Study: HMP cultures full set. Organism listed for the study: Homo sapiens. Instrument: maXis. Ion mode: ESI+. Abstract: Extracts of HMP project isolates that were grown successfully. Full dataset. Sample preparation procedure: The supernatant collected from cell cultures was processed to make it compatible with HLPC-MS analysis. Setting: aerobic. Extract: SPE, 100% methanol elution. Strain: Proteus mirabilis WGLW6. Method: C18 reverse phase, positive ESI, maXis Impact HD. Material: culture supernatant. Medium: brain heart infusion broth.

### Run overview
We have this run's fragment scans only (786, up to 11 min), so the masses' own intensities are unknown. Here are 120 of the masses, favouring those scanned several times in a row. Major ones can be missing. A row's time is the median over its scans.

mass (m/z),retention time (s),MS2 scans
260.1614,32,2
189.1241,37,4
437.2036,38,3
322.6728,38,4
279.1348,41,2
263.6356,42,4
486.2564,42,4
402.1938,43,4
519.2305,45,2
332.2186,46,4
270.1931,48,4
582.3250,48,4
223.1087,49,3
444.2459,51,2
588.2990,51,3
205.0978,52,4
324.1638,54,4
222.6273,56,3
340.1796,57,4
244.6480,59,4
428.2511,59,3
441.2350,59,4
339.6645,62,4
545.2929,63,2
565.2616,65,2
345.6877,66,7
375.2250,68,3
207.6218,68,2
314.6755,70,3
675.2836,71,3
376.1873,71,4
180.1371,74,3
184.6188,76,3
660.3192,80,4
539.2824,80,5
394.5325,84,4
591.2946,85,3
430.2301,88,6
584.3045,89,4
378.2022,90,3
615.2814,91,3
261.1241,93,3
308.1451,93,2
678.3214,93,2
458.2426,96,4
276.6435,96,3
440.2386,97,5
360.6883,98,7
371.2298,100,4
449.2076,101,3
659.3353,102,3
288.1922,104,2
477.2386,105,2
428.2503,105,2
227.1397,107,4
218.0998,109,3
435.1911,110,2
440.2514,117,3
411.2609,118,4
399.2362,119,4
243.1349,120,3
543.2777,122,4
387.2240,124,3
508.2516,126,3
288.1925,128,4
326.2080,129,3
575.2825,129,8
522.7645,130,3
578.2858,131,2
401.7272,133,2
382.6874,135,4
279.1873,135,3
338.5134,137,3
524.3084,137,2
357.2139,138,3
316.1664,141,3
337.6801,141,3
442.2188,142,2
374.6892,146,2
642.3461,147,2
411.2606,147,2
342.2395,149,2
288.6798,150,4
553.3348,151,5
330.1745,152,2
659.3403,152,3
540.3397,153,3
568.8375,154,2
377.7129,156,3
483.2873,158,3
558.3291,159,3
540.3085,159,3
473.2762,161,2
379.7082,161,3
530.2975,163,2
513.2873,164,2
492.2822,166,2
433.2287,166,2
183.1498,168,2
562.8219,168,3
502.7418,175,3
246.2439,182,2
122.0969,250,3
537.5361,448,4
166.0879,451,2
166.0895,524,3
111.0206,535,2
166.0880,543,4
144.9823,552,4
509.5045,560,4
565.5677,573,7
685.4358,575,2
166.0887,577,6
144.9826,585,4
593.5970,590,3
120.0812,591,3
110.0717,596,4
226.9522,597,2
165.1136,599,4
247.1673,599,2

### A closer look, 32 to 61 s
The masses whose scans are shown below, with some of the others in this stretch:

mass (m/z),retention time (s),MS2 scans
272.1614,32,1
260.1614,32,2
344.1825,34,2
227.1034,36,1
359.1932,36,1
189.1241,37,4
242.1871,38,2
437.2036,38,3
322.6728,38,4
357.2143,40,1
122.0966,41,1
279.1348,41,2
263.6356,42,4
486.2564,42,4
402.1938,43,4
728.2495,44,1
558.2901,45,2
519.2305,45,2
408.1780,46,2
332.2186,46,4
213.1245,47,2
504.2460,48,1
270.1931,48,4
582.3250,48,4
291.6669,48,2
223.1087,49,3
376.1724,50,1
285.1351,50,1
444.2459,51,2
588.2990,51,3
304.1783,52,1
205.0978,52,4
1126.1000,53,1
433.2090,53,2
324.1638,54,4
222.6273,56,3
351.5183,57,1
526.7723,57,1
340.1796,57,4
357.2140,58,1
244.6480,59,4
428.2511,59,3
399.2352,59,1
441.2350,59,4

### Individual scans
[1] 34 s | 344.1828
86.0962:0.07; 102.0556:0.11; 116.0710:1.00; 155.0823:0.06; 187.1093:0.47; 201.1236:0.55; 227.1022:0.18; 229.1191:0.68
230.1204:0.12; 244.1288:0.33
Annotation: [M+H]+ of C15H25N3O6; a weak lead is Val-Glu-Pro, CC(C)C(N)C(=O)NC(CCC(=O)O)C(=O)N1CCCC1C(=O)O or something close to it. (p = 0.62).
Annotated peaks: 244.1288 C10H18N3O4+ (C5H8O2 lost) | 229.1191 C10H17N2O4+ (C5H9NO2 lost) | 227.1022 C10H15N2O4+ (C5H11NO2 lost) | 201.1236 C9H17N2O3+ (C6H9NO3 lost) | 187.1093 C11H13N3+• | 155.0823 C7H11N2O2+ (C8H15NO4 lost) | 116.0710 C5H10NO2+ | 102.0556 C4H8NO2+ | 86.0962 C5H12N+

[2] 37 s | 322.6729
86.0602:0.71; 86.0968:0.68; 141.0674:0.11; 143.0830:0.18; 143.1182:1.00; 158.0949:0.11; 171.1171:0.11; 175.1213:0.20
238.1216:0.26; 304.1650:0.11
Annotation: Small ions: 86.0968 C5H12N+, 86.0602 C4H8NO+. Often a marker: 86.0968 (leucine or isoleucine immonium); isomers are possible. No confident formula. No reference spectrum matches.

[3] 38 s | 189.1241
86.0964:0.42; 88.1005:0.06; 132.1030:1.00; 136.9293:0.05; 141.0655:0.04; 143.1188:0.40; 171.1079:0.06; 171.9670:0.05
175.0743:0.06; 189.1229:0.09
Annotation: The ion is C8H17N2O3+. This scan alone may not settle the call.

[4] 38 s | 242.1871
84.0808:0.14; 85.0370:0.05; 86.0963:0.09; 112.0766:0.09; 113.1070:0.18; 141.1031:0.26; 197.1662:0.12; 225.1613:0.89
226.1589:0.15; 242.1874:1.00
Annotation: Best ion formula, uncertain: C12H24N3O2+. This scan alone may not settle the call.

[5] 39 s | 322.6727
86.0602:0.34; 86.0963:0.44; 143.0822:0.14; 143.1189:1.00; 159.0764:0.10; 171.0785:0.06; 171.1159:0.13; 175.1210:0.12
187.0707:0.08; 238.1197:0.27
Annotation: Small ions: 86.0963 C5H12N+, 86.0602 C4H8NO+. Often a marker: 86.0963 (leucine or isoleucine immonium); isomers are possible. No confident formula. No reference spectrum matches.

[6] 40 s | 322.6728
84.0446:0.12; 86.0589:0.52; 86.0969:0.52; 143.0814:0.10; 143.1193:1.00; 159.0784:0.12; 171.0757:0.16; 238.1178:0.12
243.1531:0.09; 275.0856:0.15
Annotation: Small ions: 86.0969 C5H12N+, 86.0589 C4H8NO+, 84.0446 C4H6NO+. Often a marker: 86.0969 (leucine or isoleucine immonium); isomers are possible. No confident formula. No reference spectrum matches.

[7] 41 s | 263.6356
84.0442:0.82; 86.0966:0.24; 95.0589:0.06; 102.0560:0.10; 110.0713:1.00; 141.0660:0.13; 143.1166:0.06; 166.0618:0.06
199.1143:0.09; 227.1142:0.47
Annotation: No confident formula. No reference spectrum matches.

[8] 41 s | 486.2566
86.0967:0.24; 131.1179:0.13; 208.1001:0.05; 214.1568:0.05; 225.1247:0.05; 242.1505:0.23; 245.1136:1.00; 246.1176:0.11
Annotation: The ion is C21H36N5O8+. This scan alone may not settle the call. (p = 0.95).
Annotated peaks: 245.1136 C10H17N2O5+ | 214.1568 C15H20N+ | 131.1179 C6H15N2O+ | 86.0967 C5H12N+

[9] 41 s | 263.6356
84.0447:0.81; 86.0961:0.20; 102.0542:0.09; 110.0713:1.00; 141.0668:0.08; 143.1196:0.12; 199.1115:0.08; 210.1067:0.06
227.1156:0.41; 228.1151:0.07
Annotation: No confident formula. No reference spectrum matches.

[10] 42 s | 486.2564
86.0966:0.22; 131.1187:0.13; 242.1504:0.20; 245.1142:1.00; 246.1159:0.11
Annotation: Best ion formula, uncertain: C21H36N5O8+. (p = 0.82).
Annotated peaks: 245.1142 C10H17N2O5+ | 131.1187 C6H15N2O+ | 86.0966 C5H12N+

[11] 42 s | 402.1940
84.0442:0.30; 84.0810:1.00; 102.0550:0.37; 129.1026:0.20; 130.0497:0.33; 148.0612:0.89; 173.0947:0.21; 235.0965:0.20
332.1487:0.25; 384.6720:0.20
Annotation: Small ions: 130.0497 C5H8NO3+, 129.1026 C6H13N2O+, 102.0550 C4H8NO2+, 84.0810 C5H10N+, 84.0442 C4H6NO+. Often a marker: 84.0810 (lysine or pipecolate immonium), 84.0442 (glutamate or glutamine fragment); isomers are possible. No confident formula. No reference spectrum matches.

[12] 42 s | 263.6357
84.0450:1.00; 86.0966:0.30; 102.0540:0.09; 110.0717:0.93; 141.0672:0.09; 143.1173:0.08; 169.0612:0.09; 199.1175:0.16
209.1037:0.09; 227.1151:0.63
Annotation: No confident formula. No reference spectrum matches.

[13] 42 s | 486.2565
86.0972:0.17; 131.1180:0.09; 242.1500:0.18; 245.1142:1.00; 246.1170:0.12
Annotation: Best ion formula, uncertain: C21H36N5O8+. (p = 0.82).
Annotated peaks: 245.1142 C10H17N2O5+ | 242.1500 C11H20N3O3+ | 131.1180 C6H15N2O+ | 86.0972 C5H12N+

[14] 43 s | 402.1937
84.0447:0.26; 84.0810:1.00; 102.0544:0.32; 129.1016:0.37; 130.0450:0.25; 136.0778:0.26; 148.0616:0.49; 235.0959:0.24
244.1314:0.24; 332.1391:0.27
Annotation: Small ions: 102.0544 C4H8NO2+, 84.0810 C5H10N+, 84.0447 C4H6NO+. Often a marker: 84.0810 (lysine or pipecolate immonium), 84.0447 (glutamate or glutamine fragment); isomers are possible. No confident formula. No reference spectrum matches.

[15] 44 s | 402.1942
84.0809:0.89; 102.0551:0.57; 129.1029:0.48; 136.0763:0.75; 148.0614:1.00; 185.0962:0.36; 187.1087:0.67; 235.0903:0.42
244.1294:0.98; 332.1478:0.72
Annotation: Small ions: 136.0763 C8H10NO+, 129.1029 C6H13N2O+, 102.0551 C4H8NO2+, 84.0809 C5H10N+. Often a marker: 136.0763 (tyrosine immonium), 84.0809 (lysine or pipecolate immonium); isomers are possible. No confident formula. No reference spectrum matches.

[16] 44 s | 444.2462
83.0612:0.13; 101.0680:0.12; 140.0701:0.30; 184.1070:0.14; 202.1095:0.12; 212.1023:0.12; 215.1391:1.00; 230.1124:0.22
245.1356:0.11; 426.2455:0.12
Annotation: Ion C19H34N5O7+, likely [M+H]+ of C19H33N5O7; structure open. This scan alone may not settle the call. (p = 0.78).
Annotated peaks: 230.1124 C9H16N3O4+ | 215.1391 C10H19N2O3+ | 212.1023 C9H14N3O3+ | 184.1070 C8H14N3O2+ | 140.0701 C7H10NO2+ | 83.0612 C4H7N2+

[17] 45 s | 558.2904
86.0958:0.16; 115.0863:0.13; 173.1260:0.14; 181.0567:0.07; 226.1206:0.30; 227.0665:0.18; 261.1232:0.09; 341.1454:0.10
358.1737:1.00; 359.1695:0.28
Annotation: Ion C23H40N7O9+, likely [M+H]+ of C23H39N7O9; structure open. This scan alone may not settle the call. (p = 0.92).
Annotated peaks: 359.1695 C17H27O8+ (C6H13N7O lost) | 358.1737 C14H24N5O6+ | 341.1454 C14H21N4O6+ | 261.1232 C14H17N2O3+ | 115.0863 C5H11N2O+ | 86.0958 C5H12N+
Chance of each structure for C23H39N7O9 [M+H]+: 0.15 CC(C)CC(NC(=O)C(N)CO)C(=O)N1CCCC1C(=O)NC(CCC(N)=O)C(=O)NC(CC(N)=O)C(=O)O | 0.08 CCC(C)C(NC(=O)C(N)CO)C(=O)N1CCCC1C(=O)NC(CCC(N)=O)C(=O)NC(CC(N)=O)C(=O)O (in silico) | 0.77 something else

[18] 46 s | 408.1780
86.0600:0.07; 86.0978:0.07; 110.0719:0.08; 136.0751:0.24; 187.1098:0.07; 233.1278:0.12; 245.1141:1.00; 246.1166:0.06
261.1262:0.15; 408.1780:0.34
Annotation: Best ion formula, uncertain: C19H26N3O7+. (p = 0.58).
Annotated peaks: 408.1780 precursor | 261.1262 C17H15N3+• | 245.1141 C10H17N2O5+ (C9H9NO2 lost) | 233.1278 C13H17N2O2+ (C6H9NO5 lost) | 136.0751 C8H10NO+ | 110.0719 C5H8N3+ | 86.0600 C4H8NO+
Chance of each structure for C19H25N3O7 [M+H]+: 0.20 Tyr-Pro-Glu, NC(Cc1ccc(O)cc1)C(=O)N1CCCC1C(=O)NC(CCC(=O)O)C(=O)O | 0.80 something else

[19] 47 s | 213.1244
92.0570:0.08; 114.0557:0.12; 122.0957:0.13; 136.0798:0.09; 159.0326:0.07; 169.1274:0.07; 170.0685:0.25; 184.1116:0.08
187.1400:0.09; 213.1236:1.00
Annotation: Best ion formula, uncertain: C10H17N2O3+. This scan alone may not settle the call.

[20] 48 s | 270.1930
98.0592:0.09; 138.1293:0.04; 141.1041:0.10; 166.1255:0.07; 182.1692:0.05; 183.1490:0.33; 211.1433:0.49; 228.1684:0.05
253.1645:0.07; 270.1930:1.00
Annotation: [M+H]+ of C12H23N5O2; a weak lead is cyclo(L-Leu-Arg), CC(C)CC1NC(=O)C(CCCNC(=N)N)NC1=O or something close to it. (p = 0.59).
Annotated peaks: 270.1930 precursor | 253.1645 C12H21N4O2+ (NH3 lost) | 228.1684 C11H22N3O2+ (CH2N2 lost) | 211.1433 C11H19N2O2+ (CH5N3 lost) | 183.1490 C10H19N2O+ (C2H5N3O lost) | 98.0592 C5H8NO+ (C7H16N4O lost)

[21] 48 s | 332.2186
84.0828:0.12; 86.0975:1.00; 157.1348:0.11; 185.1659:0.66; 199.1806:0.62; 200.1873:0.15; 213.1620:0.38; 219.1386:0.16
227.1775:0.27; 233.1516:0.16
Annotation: Best ion formula, uncertain: C15H30N3O5+. This scan alone may not settle the call.

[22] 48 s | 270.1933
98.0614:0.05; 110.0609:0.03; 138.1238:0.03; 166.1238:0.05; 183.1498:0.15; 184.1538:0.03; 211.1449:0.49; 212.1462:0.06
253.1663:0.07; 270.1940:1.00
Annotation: [M+H]+ of C12H23N5O2; a weak lead is cyclo(L-Leu-Arg), CC(C)CC1NC(=O)C(CCCNC(=N)N)NC1=O or something close to it. (p = 0.50).
Annotated peaks: 270.1940 precursor | 253.1663 C12H21N4O2+ (NH3 lost) | 211.1449 C11H19N2O2+ (CH5N3 lost) | 183.1498 C10H19N2O+ (C2H5N3O lost) | 110.0609 C6H8NO+ (C6H16N4O lost)
Chance of each structure for C12H23N5O2 [M+H]+: 0.36 cyclo(L-Leu-Arg), CC(C)CC1NC(=O)C(CCCNC(=N)N)NC1=O | 0.08 CCC(C)C1NC(=O)C(CCCNC(=N)N)NC1=O (in silico) | 0.56 something else

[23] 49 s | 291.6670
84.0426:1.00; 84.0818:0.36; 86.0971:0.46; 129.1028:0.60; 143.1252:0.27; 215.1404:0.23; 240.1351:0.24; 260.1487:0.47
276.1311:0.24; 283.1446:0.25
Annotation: Small ions: 86.0971 C5H12N+, 84.0818 C5H10N+. Often a marker: 86.0971 (leucine or isoleucine immonium), 84.0818 (lysine or pipecolate immonium); isomers are possible. No confident formula. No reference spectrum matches.

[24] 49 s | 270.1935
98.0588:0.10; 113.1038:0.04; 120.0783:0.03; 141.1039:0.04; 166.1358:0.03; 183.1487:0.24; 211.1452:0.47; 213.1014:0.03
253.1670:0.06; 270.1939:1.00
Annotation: The ion is C12H24N5O2+. This scan alone may not settle the call.

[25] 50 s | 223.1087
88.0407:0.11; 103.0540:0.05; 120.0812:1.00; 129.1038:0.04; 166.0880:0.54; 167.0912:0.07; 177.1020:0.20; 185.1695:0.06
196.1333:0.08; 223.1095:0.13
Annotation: [M+H]+ of C11H14N2O3; probably Glycyl-phenylalanine, NCC(=O)NC(Cc1ccccc1)C(=O)O or a near isomer. This scan alone may not settle the call. (p = 0.85).
Annotated peaks: 223.1095 precursor | 177.1020 C10H13N2O+ (CH2O2 lost) | 120.0812 C8H10N+ (C3H5NO3 lost) | 103.0540 C8H7+ (C3H8N2O3 lost)

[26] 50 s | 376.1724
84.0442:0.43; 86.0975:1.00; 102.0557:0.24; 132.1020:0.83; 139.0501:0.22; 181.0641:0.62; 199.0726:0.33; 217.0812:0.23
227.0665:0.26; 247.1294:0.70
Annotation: The ion is C15H26N3O8+. (p = 1.00). Likely class: Polypeptides.
Annotated peaks: 247.1294 C10H19N2O5+ (C5H7NO3 lost) | 227.0665 C9H11N2O5+ (C6H15NO3 lost) | 217.0812 C8H13N2O5+ (C7H13NO3 lost) | 199.0726 C11H9N3O+• | 181.0641 C13H9O+ | 139.0501 C6H7N2O2+ | 132.1020 C6H14NO2+ | 102.0557 C4H8NO2+ | 84.0442 C4H6NO+

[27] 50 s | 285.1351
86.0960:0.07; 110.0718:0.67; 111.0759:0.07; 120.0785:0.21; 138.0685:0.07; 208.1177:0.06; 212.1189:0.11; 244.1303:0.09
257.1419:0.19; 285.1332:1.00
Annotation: Best ion formula, uncertain: C15H17N4O2+. (p = 0.58).
Annotated peaks: 285.1332 precursor | 244.1303 C13H16N4O+• | 110.0718 C5H8N3+ (C10H9NO2 lost) | 86.0960 C5H12N+ (C10H5N3O2 lost)
Chance of each structure for C15H16N4O2 [M+H]+: 0.38 CYCLO(-HIS-PHE), O=C1NC(Cc2cnc[nH]2)C(=O)NC1Cc1ccccc1 | 0.04 3-benzyl-1-(1-methylpyrazol-4-yl)piperazine-2,5-dione, Cn1cc(N2CC(=O)NC(Cc3ccccc3)C2=O)cn1 | 0.58 something else

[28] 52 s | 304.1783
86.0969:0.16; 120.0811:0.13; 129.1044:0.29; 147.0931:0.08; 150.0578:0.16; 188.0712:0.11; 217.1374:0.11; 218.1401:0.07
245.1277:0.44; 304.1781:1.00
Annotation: [M+H]+ of C15H21N5O2; a weak lead is N=C(N)NCCCC1NC(=O)C(Cc2ccccc2)NC1=O or something close to it. This scan alone may not settle the call. (p = 0.64).
Annotated peaks: 304.1781 precursor | 245.1277 C14H17N2O2+ (CH5N3 lost) | 218.1401 C11H16N5+ (C4H6O2 lost) | 188.0712 C11H10NO2+ (C4H12N4 lost) | 120.0811 C8H10N+ (C7H12N4O2 lost) | 86.0969 C5H12N+

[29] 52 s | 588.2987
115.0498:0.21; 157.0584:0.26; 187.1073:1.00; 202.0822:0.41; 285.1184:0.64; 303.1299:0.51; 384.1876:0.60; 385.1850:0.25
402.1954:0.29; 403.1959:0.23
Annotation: Best ion formula, uncertain: C24H42N7O10+. This scan alone may not settle the call. (p = 0.76).
Annotated peaks: 403.1959 C19H31O9+ (C5H11N7O lost) | 385.1850 C19H29O8+ | 187.1073 C8H15N2O3+ | 115.0498 C4H7N2O2+

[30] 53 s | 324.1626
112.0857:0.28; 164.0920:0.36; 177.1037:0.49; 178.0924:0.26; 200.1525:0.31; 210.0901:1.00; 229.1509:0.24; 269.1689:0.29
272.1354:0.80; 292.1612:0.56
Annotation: No confident formula. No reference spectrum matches.

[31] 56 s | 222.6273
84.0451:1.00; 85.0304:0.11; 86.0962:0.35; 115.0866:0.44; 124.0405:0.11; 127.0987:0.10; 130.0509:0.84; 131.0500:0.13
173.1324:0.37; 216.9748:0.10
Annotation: No confident formula. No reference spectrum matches.

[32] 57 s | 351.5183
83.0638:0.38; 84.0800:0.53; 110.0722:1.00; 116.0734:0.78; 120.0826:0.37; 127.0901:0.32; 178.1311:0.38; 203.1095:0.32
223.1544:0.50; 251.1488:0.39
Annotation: Small ions: 84.0800 C5H10N+. Often a marker: 84.0800 (lysine or pipecolate immonium); isomers are possible. No confident formula. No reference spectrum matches.

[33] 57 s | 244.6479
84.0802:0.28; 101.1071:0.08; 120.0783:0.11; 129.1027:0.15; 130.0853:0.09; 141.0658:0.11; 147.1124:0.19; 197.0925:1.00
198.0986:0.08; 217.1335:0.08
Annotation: No confident formula. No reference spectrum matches.

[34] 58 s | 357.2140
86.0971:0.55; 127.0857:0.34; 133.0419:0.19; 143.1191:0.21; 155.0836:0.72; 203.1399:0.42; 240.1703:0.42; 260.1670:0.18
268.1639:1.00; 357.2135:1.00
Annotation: Best ion formula, uncertain: C16H29N4O5+. This scan alone may not settle the call. (p = 0.79).
Annotated peaks: 357.2135 precursor | 268.1639 C13H22N3O3+ (C3H7NO2 lost) | 240.1703 C12H22N3O2+ (C4H7NO3 lost) | 203.1399 C9H19N2O3+ (C7H10N2O2 lost) | 127.0857 C6H11N2O+ | 86.0971 C5H12N+

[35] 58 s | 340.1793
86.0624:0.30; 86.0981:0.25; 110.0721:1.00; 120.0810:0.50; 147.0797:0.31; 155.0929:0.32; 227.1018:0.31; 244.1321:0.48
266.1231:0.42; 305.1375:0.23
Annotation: [M+H]+ of C18H21N5O2; a weak lead is Alogliptin, Cn1c(=O)cc(N2CCCC(N)C2)n(Cc2ccccc2C#N)c1=O or something close to it. This scan alone may not settle the call. (p = 0.61).
Annotated peaks: 305.1375 C18H17N4O+ (H2O + NH3 lost) | 244.1321 C15H18NO2+ (C3H4N4 lost) | 155.0929 C6H11N4O+ (C12H11NO lost) | 147.0797 C10H11O+ (C8H11N5O lost) | 120.0810 C8H10N+
Chance of each structure for C18H21N5O2 [M+H]+: 0.30 Alogliptin, Cn1c(=O)cc(N2CCCC(N)C2)n(Cc2ccccc2C#N)c1=O | 0.70 something else

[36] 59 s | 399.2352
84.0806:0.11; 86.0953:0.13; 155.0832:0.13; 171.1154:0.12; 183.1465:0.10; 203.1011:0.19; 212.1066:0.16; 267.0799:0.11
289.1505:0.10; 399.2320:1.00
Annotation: Ion C17H31N6O5+, likely [M+H]+ of C17H30N6O5; structure open. This scan alone may not settle the call. (p = 0.86).
Annotated peaks: 399.2320 precursor | 289.1505 C11H21N4O5+ (C6H10N2 lost) | 212.1066 C14H14NO+ | 203.1011 C8H15N2O4+ (C9H16N4O lost) | 171.1154 C13H15+ | 86.0953 C5H12N+ | 84.0806 C5H10N+
Chance of each structure for C17H30N6O5 [M+H]+: 0.10 CC(C)CC(NC(=O)C1CCC(=O)N1)C(=O)NC(CCCN=C(N)N)C(=O)O | 0.06 Pyroglutamylisoleucylarginine, CCC(C)C(NC(=O)C1CCC(=O)N1)C(=O)NC(CCCN=C(N)N)C(=O)O | 0.84 something else

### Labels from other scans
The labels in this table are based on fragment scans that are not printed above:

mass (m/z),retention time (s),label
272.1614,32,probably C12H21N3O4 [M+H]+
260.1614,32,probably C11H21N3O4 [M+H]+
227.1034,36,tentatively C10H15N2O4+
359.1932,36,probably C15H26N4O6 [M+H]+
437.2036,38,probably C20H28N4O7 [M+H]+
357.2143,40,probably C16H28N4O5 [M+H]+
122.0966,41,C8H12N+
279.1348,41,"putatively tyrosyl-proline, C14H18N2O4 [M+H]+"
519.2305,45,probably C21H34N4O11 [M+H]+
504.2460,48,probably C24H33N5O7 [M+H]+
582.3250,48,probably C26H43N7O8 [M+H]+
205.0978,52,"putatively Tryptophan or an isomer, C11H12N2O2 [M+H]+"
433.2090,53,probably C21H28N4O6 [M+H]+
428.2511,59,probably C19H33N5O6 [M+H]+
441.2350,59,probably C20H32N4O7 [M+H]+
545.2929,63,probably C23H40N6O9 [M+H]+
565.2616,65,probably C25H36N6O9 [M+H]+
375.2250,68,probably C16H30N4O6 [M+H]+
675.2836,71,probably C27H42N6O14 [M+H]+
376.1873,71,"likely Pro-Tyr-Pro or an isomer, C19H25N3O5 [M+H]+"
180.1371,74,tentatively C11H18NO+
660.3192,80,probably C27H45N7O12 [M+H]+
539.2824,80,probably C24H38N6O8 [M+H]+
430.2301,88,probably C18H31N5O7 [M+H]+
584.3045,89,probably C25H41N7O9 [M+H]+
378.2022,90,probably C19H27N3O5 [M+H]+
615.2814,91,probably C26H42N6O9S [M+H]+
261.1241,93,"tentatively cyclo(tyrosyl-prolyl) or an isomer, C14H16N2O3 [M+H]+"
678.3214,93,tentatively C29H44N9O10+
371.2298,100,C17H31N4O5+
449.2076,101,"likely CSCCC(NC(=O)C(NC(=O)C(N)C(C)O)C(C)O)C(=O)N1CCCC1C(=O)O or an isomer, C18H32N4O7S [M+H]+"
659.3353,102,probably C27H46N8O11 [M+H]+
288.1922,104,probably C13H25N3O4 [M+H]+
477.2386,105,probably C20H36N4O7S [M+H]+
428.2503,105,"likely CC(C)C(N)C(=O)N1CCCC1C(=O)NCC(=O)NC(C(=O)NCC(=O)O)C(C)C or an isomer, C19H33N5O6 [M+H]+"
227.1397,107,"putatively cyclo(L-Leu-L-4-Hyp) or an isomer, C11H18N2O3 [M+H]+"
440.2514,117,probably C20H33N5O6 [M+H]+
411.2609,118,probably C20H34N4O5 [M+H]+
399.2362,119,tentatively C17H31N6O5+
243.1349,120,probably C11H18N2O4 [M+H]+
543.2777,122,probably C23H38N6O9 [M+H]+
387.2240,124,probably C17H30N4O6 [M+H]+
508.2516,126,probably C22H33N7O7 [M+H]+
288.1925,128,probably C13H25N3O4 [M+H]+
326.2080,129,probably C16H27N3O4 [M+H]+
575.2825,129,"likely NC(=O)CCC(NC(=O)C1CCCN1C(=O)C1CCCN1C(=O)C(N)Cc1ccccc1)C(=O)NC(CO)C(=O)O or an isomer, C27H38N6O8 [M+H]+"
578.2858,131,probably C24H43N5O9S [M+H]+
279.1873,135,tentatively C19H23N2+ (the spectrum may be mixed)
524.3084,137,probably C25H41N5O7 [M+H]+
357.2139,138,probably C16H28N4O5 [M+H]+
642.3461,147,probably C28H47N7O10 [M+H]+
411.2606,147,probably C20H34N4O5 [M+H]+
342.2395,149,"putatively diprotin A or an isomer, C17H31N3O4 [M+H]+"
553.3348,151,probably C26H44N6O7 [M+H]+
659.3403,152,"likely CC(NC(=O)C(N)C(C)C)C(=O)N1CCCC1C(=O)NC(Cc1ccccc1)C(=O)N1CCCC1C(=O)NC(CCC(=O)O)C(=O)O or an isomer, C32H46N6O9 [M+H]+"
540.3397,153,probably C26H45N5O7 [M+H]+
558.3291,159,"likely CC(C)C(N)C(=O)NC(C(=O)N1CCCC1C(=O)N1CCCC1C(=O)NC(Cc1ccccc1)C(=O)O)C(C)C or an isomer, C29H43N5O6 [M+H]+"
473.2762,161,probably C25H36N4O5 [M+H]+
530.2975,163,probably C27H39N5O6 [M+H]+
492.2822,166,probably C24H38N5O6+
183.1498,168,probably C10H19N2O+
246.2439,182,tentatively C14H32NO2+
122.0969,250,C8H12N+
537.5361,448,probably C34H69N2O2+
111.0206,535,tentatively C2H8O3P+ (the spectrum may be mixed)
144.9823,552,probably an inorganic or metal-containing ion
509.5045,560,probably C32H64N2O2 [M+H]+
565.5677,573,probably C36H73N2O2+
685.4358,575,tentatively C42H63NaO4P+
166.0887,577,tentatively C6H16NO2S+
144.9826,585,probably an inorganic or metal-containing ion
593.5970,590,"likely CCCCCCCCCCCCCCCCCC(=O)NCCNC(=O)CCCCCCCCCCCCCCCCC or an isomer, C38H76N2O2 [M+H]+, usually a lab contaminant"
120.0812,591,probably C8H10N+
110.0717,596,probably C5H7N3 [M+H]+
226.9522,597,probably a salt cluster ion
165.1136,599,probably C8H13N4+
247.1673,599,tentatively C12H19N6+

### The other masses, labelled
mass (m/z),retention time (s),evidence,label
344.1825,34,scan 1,"tentatively Val-Glu-Pro or an isomer, C15H25N3O6 [M+H]+"
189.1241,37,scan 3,probably C8H17N2O3+
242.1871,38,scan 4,tentatively C12H24N3O2+
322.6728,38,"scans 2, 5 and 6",unknown
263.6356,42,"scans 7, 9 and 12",unknown
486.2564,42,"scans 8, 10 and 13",probably C21H36N5O8+
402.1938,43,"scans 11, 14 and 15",unknown
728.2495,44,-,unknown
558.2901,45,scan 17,probably C23H39N7O9 [M+H]+
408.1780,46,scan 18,tentatively C19H26N3O7+
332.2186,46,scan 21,tentatively C15H30N3O5+
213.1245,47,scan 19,tentatively C10H17N2O3+
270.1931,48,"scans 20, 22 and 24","tentatively cyclo(L-Leu-Arg) or an isomer, C12H23N5O2 [M+H]+"
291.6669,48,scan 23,unknown
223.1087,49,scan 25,"likely Glycyl-phenylalanine or an isomer, C11H14N2O3 [M+H]+"
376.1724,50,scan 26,C15H26N3O8+
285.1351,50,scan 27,tentatively C15H17N4O2+
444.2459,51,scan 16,probably C19H33N5O7 [M+H]+
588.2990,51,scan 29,tentatively C24H42N7O10+
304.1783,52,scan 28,"tentatively N=C(N)NCCCC1NC(=O)C(Cc2ccccc2)NC1=O or an isomer, C15H21N5O2 [M+H]+"
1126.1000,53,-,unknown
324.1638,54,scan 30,unknown
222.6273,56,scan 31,unknown
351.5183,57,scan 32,unknown
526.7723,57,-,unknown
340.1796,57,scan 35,"tentatively Alogliptin or an isomer, C18H21N5O2 [M+H]+"
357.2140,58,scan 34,tentatively C16H29N4O5+
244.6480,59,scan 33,unknown
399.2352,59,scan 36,probably C17H30N6O5 [M+H]+
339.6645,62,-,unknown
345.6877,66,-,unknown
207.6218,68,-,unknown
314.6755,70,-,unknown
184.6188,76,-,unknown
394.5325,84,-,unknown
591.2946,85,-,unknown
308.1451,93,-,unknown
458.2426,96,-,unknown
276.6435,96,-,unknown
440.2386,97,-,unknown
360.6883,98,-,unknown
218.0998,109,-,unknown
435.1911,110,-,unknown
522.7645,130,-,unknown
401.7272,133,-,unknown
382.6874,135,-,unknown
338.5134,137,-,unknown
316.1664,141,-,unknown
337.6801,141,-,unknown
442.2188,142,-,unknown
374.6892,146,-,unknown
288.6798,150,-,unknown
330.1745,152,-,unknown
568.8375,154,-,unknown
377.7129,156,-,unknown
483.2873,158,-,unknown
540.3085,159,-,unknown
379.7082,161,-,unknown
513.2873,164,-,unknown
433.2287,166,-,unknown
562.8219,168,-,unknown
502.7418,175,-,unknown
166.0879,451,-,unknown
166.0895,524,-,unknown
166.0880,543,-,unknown